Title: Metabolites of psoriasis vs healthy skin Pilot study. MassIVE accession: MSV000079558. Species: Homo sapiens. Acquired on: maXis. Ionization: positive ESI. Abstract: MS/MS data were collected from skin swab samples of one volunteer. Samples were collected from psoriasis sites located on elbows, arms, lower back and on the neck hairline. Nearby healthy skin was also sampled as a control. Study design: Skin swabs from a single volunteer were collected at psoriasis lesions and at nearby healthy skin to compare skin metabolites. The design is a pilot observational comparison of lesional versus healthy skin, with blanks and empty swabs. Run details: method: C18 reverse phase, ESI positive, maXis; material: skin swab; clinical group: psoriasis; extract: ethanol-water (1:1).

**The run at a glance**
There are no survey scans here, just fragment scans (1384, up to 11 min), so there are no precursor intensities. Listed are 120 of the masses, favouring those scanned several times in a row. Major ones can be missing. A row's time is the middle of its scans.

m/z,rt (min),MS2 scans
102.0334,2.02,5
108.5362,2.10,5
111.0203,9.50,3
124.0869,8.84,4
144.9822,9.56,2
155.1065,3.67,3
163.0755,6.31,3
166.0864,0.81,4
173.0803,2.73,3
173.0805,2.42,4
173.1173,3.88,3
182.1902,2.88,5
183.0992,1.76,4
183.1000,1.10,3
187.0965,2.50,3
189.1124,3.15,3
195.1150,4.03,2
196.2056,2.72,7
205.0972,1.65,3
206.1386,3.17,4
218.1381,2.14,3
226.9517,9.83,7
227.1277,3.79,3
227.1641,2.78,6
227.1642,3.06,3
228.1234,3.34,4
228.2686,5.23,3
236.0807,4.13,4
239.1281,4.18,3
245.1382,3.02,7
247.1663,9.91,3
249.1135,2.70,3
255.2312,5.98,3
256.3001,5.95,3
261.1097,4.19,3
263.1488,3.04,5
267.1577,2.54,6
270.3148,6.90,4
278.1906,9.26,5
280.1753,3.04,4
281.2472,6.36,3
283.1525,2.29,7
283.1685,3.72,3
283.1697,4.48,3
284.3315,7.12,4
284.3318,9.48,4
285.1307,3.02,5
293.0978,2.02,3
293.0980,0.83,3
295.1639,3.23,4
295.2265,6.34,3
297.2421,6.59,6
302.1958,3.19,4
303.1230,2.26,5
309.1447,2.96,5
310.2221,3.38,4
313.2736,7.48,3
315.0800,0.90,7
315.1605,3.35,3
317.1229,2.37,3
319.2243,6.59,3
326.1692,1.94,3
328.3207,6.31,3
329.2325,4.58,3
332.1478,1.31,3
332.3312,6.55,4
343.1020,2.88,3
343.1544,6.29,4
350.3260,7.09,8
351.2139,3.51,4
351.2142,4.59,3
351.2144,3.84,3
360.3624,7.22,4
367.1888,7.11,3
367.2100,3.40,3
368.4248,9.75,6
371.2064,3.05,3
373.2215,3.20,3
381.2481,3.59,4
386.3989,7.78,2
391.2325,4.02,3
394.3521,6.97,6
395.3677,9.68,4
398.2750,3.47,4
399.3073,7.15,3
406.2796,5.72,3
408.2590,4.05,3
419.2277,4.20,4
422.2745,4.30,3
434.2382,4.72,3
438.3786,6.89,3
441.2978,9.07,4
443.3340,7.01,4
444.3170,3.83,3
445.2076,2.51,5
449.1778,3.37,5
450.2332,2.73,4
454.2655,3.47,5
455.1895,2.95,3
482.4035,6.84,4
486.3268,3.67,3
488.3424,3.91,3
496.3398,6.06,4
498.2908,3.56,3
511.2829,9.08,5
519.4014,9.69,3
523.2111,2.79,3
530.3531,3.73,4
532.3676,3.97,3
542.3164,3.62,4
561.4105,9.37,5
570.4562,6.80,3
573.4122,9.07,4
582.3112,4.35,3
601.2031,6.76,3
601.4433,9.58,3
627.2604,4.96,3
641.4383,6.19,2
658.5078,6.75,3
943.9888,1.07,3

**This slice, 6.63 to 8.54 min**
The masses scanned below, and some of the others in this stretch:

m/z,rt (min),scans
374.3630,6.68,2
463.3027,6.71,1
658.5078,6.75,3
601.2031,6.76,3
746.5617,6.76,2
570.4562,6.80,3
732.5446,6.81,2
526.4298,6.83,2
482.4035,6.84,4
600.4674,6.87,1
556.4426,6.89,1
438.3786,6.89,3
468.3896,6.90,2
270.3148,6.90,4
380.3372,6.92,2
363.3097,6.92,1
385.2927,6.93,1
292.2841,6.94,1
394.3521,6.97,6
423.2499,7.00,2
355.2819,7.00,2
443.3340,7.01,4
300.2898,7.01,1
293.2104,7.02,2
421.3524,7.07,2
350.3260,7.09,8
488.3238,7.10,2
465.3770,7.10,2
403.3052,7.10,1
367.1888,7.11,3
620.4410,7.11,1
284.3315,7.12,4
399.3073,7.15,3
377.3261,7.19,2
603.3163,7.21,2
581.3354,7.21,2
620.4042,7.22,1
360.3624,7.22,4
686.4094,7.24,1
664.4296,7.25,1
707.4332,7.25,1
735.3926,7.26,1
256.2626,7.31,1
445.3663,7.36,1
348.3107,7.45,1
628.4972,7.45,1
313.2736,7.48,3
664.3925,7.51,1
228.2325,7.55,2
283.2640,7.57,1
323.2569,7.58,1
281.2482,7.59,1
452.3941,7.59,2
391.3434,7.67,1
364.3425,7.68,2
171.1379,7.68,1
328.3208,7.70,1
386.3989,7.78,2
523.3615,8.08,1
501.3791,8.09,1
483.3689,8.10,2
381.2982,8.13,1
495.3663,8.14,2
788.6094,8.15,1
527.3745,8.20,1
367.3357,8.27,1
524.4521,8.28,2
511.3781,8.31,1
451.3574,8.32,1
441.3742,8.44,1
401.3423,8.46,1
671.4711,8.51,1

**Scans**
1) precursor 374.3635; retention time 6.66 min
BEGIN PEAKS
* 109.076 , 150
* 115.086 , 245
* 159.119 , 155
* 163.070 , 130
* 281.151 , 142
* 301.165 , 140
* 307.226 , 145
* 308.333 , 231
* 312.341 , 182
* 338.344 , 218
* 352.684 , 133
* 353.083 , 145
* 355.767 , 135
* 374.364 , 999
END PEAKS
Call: Tentative composition C22H48NO3+. Some main peaks are unassigned, so the spectrum may be mixed.

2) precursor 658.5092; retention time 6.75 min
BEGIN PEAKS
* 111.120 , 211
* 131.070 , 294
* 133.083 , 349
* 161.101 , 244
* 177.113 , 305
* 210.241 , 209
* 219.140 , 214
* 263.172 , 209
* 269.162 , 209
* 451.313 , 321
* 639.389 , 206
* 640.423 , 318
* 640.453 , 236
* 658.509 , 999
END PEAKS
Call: Tentative composition C33H72NO11+. This scan alone may not settle the call. Some main peaks are unassigned, so the spectrum may be mixed.

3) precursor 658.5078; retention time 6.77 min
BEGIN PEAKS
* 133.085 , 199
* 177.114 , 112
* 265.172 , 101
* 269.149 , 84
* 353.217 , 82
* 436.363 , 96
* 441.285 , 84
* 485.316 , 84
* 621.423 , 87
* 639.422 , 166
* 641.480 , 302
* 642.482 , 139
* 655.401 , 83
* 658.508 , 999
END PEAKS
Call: Tentative composition C33H72NO11+. This scan alone may not settle the call.

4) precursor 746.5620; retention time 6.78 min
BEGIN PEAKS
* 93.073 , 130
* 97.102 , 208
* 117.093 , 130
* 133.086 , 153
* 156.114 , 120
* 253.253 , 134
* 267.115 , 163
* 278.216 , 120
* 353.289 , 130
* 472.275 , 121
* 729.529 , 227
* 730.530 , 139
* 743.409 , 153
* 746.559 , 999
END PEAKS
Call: Tentative composition C37H80NO13+. This spectrum alone may not be enough to confirm it.

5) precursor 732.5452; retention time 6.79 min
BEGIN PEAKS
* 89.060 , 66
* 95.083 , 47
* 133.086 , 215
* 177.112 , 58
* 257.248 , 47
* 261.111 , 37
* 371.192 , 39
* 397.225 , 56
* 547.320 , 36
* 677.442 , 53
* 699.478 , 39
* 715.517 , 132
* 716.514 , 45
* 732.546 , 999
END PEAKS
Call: Tentative composition C36H78NO13+. This scan alone may not settle the call.

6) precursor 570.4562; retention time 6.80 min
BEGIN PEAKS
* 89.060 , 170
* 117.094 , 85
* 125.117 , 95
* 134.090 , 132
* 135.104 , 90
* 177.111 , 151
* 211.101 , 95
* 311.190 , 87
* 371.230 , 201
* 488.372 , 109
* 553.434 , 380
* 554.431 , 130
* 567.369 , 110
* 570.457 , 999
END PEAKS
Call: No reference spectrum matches. Formula: undetermined. Low-mass fragments fit 89.060 C4H9O2+. Often a marker: 89.060 (polyethylene glycol unit); isomers are possible.

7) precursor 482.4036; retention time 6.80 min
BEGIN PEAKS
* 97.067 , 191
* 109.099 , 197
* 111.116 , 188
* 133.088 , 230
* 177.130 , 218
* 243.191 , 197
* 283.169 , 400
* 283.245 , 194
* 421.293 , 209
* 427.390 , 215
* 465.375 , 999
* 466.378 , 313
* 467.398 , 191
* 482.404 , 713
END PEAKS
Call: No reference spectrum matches. Formula: undetermined. Mass differences fit NH3 to 465.375. Low-mass fragments fit 111.116 C8H15+.

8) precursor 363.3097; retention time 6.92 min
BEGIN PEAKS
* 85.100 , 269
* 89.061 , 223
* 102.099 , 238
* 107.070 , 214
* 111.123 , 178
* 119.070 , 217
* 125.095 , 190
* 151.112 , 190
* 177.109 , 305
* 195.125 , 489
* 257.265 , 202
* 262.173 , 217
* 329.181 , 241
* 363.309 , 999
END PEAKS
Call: Composition C20H43O5+; not identified further. This scan alone may not settle the call. Some main peaks are unassigned, so the spectrum may be mixed.

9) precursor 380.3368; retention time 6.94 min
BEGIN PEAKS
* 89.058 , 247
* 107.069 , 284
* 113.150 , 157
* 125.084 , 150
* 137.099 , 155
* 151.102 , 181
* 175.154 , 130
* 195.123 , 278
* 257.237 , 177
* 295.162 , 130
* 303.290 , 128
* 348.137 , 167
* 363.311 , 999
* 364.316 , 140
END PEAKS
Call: [M+NH4]+ of C20H42O5; probably 3,6,9,12-Tetraoxatetracosan-1-ol, CCCCCCCCCCCCOCCOCCOCCOCCO or a near isomer.

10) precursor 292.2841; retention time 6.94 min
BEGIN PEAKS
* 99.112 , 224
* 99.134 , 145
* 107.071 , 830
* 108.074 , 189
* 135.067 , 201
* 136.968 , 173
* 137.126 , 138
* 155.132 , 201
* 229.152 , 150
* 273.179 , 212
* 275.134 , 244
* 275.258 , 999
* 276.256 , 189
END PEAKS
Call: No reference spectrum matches. Formula: undetermined. Mass differences fit NH3 to 275.258. Low-mass fragments fit 107.071 C4H11O3+.

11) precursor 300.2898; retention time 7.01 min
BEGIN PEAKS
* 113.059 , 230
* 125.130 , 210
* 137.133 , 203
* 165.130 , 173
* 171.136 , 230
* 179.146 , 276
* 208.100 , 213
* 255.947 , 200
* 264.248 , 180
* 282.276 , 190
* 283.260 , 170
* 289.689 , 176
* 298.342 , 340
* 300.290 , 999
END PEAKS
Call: Composition C18H38NO2+; not identified further. Some main peaks are unassigned, so the spectrum may be mixed.

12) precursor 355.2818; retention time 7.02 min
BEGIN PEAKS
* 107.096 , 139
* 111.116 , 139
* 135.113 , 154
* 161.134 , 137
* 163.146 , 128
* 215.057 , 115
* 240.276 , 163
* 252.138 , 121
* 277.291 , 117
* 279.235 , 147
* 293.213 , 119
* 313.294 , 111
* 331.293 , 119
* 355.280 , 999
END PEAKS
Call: Tentative composition C19H40NaO4+. Another ion of the same compound would help confirm this.

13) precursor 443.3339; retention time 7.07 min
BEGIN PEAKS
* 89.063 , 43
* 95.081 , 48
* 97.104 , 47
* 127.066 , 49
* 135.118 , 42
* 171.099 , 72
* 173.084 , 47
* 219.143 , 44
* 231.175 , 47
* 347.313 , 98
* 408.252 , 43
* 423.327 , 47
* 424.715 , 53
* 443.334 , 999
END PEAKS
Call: Tentative composition C23H48NaO6+. Another ion of the same compound would help confirm this.

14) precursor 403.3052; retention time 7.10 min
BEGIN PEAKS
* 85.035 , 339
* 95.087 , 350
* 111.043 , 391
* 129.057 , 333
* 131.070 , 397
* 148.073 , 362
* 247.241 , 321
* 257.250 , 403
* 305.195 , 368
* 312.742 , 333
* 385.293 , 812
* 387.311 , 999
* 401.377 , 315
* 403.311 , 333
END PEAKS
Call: Tentative composition C22H43O6+. Some main peaks are unassigned, so the spectrum may be mixed.

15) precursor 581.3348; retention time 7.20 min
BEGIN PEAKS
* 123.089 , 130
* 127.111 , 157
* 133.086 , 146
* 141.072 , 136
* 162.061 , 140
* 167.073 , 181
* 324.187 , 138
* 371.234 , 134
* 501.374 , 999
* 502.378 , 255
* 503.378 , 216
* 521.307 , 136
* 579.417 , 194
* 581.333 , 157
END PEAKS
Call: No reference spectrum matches. Formula: undetermined. Low-mass fragments fit 133.086 C6H13O3+.

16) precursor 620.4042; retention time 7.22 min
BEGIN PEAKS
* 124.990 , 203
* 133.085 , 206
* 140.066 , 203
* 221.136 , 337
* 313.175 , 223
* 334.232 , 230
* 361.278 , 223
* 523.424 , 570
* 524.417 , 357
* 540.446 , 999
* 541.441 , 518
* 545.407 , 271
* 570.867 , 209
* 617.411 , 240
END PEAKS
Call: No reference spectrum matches. Formula: undetermined. Mass differences fit SO3 to 540.446.

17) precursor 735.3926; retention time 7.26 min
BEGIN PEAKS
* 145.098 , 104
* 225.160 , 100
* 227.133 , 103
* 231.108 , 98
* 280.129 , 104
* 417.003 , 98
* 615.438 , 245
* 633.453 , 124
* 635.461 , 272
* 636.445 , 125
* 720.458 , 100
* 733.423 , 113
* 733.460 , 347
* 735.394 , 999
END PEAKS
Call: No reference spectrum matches. Formula: undetermined.

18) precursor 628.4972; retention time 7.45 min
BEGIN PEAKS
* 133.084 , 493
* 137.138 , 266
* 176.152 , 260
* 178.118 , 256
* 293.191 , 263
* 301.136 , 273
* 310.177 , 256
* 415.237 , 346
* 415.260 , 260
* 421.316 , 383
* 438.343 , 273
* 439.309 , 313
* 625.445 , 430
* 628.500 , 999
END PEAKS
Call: Tentative composition C32H70NO10+. This scan alone may not settle the call.

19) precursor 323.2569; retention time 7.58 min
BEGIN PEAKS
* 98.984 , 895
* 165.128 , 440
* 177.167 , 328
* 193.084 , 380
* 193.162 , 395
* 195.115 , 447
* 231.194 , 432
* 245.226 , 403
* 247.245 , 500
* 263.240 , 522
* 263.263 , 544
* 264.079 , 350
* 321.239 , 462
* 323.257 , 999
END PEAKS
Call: Tentative composition C20H35O3+. This scan alone may not settle the call. Some main peaks are unassigned, so the spectrum may be mixed.

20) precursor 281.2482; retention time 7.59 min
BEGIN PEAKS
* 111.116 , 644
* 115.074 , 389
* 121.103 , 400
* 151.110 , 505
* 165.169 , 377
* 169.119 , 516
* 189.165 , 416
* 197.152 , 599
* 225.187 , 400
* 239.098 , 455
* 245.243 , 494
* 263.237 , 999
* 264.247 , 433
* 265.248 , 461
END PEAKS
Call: Composition C18H33O2+; not identified further. Some main peaks are unassigned, so the spectrum may be mixed.

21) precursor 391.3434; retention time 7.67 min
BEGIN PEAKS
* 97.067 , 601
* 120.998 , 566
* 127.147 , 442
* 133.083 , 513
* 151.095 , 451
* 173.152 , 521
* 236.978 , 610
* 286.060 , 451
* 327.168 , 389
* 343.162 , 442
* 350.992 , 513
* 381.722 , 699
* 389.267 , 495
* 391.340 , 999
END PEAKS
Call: Tentative composition C22H47O5+. This scan alone may not settle the call. Some main peaks are unassigned, so the spectrum may be mixed.

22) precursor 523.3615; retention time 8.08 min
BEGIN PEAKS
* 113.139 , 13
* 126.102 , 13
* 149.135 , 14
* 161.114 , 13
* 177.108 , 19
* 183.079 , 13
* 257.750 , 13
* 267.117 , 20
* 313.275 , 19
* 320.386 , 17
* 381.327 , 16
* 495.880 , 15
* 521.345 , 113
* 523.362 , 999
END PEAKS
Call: Tentative composition C28H52NaO7+. Another ion of the same compound would help confirm this.

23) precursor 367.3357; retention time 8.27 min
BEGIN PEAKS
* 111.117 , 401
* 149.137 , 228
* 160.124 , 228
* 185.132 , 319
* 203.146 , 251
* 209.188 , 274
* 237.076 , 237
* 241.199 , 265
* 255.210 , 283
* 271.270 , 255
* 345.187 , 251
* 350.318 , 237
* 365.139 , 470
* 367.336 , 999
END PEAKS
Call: Tentative composition C27H43+. This scan alone may not settle the call. Some main peaks are unassigned, so the spectrum may be mixed.

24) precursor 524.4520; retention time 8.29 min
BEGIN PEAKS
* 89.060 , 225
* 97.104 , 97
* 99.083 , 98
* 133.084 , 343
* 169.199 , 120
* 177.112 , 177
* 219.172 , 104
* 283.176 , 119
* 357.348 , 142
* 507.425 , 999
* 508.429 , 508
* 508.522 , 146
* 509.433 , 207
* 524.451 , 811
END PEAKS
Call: Ion C28H62NO7+, likely [M+NH4]+ of C28H58O7; structure open.

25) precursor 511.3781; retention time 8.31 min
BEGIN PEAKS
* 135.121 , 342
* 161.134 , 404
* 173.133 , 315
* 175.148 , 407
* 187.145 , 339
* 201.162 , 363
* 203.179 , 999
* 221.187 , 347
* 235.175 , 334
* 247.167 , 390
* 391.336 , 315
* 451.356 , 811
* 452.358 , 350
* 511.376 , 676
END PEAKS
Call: Composition C33H51O4+; not identified further.

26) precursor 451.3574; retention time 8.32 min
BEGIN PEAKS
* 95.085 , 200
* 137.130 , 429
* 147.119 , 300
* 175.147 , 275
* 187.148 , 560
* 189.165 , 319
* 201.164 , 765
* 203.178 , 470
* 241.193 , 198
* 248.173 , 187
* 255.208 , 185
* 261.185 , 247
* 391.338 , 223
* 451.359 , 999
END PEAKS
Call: Composition C31H47O2+; not identified further.

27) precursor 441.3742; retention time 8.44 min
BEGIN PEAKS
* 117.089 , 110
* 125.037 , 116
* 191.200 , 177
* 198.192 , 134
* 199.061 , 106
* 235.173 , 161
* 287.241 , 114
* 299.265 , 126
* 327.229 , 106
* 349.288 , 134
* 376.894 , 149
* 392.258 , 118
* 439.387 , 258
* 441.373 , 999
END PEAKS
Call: Tentative composition C30H49O2+. This scan alone may not settle the call. Some main peaks are unassigned, so the spectrum may be mixed.

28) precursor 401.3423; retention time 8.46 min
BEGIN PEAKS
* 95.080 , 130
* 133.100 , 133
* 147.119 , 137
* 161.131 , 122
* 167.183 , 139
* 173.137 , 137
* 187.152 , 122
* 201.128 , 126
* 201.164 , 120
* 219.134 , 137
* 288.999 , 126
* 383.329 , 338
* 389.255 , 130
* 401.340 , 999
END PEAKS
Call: Composition C27H45O2+; not identified further.

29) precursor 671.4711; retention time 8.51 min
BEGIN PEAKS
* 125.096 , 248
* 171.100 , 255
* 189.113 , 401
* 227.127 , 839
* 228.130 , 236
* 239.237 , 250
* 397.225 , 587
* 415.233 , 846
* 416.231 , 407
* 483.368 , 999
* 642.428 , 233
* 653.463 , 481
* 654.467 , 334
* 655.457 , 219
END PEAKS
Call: Tentative composition C37H67O10+.

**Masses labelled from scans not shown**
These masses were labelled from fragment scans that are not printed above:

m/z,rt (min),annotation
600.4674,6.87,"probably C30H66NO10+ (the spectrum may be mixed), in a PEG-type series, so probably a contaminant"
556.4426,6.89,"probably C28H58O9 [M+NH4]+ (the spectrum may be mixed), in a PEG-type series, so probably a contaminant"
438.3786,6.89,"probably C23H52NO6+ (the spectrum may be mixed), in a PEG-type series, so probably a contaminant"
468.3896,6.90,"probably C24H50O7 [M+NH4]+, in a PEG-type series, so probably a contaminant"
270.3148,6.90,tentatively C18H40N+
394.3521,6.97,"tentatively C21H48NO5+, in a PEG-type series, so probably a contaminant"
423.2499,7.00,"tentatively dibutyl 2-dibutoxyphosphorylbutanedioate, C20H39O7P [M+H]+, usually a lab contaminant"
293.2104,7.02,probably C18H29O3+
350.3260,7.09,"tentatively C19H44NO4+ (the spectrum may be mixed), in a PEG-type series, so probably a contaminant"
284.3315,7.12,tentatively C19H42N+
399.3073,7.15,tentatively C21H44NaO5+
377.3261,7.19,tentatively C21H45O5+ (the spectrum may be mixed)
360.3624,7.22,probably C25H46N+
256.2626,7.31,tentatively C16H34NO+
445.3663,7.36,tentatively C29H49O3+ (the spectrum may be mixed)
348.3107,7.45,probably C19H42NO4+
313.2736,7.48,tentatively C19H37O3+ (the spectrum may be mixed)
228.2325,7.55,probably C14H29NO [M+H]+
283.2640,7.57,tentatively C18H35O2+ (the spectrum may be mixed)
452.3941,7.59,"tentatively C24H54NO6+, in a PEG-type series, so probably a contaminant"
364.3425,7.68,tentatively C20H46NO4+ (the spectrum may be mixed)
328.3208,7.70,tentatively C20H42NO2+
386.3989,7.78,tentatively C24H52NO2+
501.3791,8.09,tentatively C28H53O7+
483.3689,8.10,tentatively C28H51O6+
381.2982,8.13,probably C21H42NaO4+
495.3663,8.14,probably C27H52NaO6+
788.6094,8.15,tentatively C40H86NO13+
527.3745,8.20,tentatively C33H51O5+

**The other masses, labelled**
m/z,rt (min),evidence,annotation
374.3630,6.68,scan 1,tentatively C22H48NO3+ (the spectrum may be mixed)
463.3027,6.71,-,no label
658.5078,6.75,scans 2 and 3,"tentatively C33H72NO11+ (the spectrum may be mixed), in a PEG-type series, so probably a contaminant"
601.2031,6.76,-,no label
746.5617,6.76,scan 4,"tentatively C37H80NO13+, in a PEG-type series, so probably a contaminant"
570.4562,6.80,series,"probably a PEG-type polymer or detergent, in a series 44.026 Da apart in neutral mass"
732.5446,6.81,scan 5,tentatively C36H78NO13+
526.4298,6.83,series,"probably a PEG-type polymer or detergent, in a series 44.026 Da apart in neutral mass"
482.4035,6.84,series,"probably a PEG-type polymer or detergent, in a series 44.026 Da apart in neutral mass"
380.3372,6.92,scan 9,"likely 3,6,9,12-Tetraoxatetracosan-1-ol or an isomer, C20H42O5 [M+NH4]+, usually a lab contaminant"
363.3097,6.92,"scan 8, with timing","probably [M+H]+ of the molecule that gives 380.3372 (likely 3,6,9,12-Tetraoxatetracosan-1-ol or an isomer), usually a lab contaminant"
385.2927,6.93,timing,"probably [M+Na]+ of the molecule that gives 380.3372 (likely 3,6,9,12-Tetraoxatetracosan-1-ol or an isomer), usually a lab contaminant"
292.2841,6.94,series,"probably a PEG-type polymer or detergent, in a series 44.026 Da apart in neutral mass"
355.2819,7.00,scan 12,tentatively C19H40NaO4+
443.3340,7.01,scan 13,tentatively C23H48NaO6+
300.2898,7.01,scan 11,probably C18H38NO2+ (the spectrum may be mixed)
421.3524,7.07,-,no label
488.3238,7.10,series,"probably a PEG-type polymer or detergent, in a series 44.026 Da apart in neutral mass"
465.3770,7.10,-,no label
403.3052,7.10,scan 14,tentatively C22H43O6+ (the spectrum may be mixed)
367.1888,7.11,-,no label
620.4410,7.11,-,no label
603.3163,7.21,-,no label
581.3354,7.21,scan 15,no label
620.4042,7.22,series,"probably a PEG-type polymer or detergent, in a series 44.026 Da apart in neutral mass"
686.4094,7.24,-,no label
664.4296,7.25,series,"probably a PEG-type polymer or detergent, in a series 44.026 Da apart in neutral mass"
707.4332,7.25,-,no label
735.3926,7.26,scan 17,no label
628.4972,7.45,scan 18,"tentatively C32H70NO10+, in a PEG-type series, so probably a contaminant"
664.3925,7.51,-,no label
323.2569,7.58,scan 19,tentatively C20H35O3+ (the spectrum may be mixed)
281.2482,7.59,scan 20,probably C18H33O2+ (the spectrum may be mixed)
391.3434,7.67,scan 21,tentatively C22H47O5+ (the spectrum may be mixed)
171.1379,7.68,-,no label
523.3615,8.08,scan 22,tentatively C28H52NaO7+
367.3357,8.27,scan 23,tentatively C27H43+ (the spectrum may be mixed)
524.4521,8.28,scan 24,probably C28H58O7 [M+NH4]+
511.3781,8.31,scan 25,probably C33H51O4+
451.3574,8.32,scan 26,probably C31H47O2+
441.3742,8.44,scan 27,tentatively C30H49O2+ (the spectrum may be mixed)
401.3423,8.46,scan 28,probably C27H45O2+
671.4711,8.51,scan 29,tentatively C37H67O10+

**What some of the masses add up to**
- At 6.92 min, 3 masses probably come from one molecule, likely 3,6,9,12-Tetraoxatetracosan-1-ol or an isomer (C20H42O5), usually a lab contaminant: 380.3372 [M+NH4]+, 363.3097 [M+H]+ and 385.2927 [M+Na]+.